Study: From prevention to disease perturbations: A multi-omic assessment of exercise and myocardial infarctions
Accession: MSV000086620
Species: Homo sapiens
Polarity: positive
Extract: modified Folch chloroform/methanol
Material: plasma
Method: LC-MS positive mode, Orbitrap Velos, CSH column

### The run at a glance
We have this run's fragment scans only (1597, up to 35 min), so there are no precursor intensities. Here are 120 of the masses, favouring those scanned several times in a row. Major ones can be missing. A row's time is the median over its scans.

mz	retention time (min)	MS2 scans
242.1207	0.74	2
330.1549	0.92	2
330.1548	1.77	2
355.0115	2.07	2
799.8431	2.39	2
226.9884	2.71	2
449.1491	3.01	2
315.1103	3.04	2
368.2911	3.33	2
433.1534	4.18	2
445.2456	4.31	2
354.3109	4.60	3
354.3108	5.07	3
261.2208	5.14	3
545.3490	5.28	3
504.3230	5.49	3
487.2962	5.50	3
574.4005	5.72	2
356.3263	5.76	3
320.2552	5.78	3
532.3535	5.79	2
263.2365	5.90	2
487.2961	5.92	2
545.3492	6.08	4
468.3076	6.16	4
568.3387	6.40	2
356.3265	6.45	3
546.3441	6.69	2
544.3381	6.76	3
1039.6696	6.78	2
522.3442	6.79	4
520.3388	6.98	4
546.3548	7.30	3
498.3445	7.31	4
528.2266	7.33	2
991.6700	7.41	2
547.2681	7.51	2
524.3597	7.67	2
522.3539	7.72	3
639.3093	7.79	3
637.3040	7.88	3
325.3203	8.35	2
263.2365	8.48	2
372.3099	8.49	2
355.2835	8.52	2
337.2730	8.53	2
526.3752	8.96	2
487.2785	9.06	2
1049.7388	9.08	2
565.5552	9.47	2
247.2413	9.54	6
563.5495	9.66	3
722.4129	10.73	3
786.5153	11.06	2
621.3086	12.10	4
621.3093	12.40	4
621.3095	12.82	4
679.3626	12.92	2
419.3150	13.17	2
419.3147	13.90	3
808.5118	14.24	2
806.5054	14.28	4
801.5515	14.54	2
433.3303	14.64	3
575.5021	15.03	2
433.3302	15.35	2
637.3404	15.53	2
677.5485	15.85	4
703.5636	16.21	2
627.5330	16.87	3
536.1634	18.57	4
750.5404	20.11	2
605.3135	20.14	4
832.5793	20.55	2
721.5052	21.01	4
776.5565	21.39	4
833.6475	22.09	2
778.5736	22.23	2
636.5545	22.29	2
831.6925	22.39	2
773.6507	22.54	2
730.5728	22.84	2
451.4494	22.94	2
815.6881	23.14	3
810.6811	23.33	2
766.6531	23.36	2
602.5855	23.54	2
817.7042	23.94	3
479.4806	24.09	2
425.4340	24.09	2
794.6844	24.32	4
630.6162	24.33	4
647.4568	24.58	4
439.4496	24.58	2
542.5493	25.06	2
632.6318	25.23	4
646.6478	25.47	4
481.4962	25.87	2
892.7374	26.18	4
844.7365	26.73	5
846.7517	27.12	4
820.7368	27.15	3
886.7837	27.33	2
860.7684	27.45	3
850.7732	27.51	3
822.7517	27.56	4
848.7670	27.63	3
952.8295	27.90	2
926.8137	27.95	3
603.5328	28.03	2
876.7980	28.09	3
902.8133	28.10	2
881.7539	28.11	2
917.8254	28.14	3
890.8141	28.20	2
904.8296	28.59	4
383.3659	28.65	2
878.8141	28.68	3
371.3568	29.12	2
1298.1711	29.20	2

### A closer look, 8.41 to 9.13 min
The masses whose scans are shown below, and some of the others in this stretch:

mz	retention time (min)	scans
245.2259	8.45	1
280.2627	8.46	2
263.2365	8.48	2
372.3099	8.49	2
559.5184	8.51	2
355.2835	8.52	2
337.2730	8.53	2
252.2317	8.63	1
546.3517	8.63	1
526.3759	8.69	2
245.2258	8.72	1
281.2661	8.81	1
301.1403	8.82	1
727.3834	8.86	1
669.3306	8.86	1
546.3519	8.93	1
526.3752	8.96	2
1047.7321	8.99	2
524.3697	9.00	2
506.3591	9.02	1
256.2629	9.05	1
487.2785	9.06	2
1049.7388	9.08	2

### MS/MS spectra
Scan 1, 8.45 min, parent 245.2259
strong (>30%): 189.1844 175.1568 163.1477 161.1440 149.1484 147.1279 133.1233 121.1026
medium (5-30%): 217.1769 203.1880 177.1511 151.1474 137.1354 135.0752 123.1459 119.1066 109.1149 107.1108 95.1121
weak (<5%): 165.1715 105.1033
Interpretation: Best ion formula, uncertain: C18H29+. Another ion of the same compound would help confirm this. Much of the strong signal is not assigned to this ion.

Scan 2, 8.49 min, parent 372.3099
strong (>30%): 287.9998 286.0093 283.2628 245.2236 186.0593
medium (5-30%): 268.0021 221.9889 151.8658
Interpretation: Best ion formula, uncertain: C21H42NO4+.

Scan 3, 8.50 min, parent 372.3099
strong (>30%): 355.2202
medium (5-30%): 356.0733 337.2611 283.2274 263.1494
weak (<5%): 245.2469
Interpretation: Best ion formula, uncertain: C21H42NO4+. Much of the strong signal is not assigned to this ion.

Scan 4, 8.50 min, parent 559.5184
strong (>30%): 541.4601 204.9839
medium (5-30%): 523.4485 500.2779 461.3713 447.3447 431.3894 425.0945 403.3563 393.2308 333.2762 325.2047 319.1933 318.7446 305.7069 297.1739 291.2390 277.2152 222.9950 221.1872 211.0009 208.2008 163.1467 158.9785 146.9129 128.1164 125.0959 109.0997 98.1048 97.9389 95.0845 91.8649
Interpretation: Best ion formula, uncertain: C36H67N2O2+. This scan alone may not settle the call.

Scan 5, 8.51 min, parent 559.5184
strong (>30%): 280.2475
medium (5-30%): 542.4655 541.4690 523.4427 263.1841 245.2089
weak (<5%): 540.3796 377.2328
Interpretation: Best ion formula, uncertain: C36H67N2O2+. This scan alone may not settle the call. Much of the strong signal is not assigned to this ion.

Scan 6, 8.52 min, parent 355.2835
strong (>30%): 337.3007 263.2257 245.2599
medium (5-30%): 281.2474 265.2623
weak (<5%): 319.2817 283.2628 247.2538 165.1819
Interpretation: Best ion formula, uncertain: C21H39O4+. Another ion of the same compound would help confirm this. Much of the strong signal is not assigned to this ion.

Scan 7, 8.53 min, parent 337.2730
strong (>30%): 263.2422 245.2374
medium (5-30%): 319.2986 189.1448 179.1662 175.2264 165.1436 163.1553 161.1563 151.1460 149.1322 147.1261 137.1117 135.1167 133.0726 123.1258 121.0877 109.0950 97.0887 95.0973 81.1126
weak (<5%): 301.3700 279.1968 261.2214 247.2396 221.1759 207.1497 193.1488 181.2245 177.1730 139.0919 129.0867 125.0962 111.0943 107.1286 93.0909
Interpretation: Best ion formula, uncertain: C21H37O3+. Much of the strong signal is not assigned to this ion.

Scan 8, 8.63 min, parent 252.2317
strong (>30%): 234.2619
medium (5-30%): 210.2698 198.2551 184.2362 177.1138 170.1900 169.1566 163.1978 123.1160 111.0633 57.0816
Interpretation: Best ion formula, uncertain: C16H30NO+. This scan alone may not settle the call.

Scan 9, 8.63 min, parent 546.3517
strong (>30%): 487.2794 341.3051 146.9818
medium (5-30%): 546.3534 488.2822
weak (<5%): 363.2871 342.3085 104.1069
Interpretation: Tentatively the lipid LPC 18:0 (C26H54NO7P, [M+Na]+).
Peak formulas, by exact mass: 146.9818 = C2H5NaO4P+ | 341.3051 = C21H41O3+ | 487.2794 = C23H45NaO7P+ (C3H9N lost) | 546.3534 = C26H54NNaO7P+ precursor

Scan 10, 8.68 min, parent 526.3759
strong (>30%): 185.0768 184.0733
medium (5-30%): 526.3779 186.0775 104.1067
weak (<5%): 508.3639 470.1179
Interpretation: Composition C26H55NO7P+; not identified further. Class: Glycerophospholipids. The selected precursor is its M+2 isotope peak.

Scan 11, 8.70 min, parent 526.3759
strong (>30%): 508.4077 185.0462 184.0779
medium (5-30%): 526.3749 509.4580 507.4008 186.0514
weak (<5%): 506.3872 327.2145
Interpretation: Best ion formula, uncertain: C26H55NO7P+. The selected precursor is its M+2 isotope peak.

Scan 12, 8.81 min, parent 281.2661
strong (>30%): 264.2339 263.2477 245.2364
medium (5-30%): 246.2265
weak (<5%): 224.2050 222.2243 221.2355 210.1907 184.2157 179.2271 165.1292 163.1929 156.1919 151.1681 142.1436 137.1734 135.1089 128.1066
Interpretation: Best ion formula, uncertain: C18H34NO+. The selected precursor is its M+1 isotope peak.

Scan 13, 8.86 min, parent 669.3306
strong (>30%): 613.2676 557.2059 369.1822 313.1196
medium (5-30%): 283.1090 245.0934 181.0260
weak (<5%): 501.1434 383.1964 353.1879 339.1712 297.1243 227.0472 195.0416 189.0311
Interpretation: Neutral losses: C4H8 to 613.2676. Formula candidates: C41H46N2NaO5+ 0.09.

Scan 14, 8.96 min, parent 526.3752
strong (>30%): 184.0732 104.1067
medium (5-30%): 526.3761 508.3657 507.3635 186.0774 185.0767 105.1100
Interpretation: Best ion formula, uncertain: C26H55NO7P+. The selected precursor is its M+2 isotope peak.

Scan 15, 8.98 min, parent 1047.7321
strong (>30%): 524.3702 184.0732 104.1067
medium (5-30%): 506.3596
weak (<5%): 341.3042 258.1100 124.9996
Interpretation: Composition C52H109N2O14P2+; not identified further. Class: Glycerophospholipids.
Peak formulas, by exact mass: 104.1067 = C5H14NO+ | 184.0732 = C5H15NO4P+ | 506.3596 = C26H53NO6P+

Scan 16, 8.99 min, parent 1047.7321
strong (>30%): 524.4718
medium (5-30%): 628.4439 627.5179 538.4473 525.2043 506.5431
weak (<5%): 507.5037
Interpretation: Composition C52H109N2O14P2+; not identified further. This scan alone may not settle the call. Much of the strong signal is not assigned to this ion.

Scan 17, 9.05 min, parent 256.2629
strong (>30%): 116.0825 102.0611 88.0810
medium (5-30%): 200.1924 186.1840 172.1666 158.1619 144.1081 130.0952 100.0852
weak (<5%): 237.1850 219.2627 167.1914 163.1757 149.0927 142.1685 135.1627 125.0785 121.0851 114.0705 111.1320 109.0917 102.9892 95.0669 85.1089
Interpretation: Best ion formula, uncertain: C16H34NO+. This scan alone may not settle the call.

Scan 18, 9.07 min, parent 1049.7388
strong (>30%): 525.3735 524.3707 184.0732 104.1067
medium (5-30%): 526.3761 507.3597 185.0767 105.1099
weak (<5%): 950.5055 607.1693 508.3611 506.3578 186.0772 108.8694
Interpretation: Best ion formula, uncertain: C52H109N2O14P2+. The selected precursor is its M+2 isotope peak.

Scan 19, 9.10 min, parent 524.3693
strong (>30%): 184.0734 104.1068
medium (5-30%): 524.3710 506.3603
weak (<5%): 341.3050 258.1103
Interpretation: Fragments are those of a lysophosphatidylcholine. Mass fits LPC 18:0, C26H54NO7P, as [M+H]+. Branching and the place of the chain on the backbone are not determined.
Peak formulas, by exact mass: 104.1068 = C5H14NO+ | 184.0734 = C5H15NO4P+ | 506.3603 = C26H53NO6P+ (H2O lost) | 524.3710 = C26H55NO7P+ precursor

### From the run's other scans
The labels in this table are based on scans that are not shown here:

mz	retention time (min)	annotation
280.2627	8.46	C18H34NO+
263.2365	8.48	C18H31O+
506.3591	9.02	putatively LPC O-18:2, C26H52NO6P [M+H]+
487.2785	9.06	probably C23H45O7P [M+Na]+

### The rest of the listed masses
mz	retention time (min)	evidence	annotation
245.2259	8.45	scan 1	tentatively C18H29+ (the spectrum may be mixed)
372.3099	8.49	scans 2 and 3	tentatively C21H42NO4+
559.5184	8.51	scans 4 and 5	tentatively C36H67N2O2+
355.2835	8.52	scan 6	tentatively C21H39O4+ (the spectrum may be mixed)
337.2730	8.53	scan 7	tentatively C21H37O3+ (the spectrum may be mixed)
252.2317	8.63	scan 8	tentatively C16H30NO+
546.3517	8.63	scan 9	tentatively LPC 18:0, C26H54NO7P [M+Na]+
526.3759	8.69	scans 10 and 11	perhaps an isotope peak of C26H55NO7P+
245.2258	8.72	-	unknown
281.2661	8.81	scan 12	perhaps an isotope peak of C18H34NO+
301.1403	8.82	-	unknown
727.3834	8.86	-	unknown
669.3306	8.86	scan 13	unknown
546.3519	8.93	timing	probably [M+Na]+ of the molecule that gives 524.3697 (LPC 18:0)
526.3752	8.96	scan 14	perhaps an isotope peak of C26H55NO7P+
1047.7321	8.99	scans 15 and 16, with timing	probably [2M+H]+ of the molecule that gives 524.3697 (LPC 18:0)
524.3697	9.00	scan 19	LPC 18:0, C26H54NO7P [M+H]+
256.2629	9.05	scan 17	tentatively C16H34NO+
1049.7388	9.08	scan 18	perhaps an isotope peak of C52H109N2O14P2+

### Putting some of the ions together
- At 9.00 min, 3 masses probably come from one molecule, LPC 18:0 (C26H54NO7P): 524.3697 [M+H]+, 546.3519 [M+Na]+ and 1047.7321 [2M+H]+.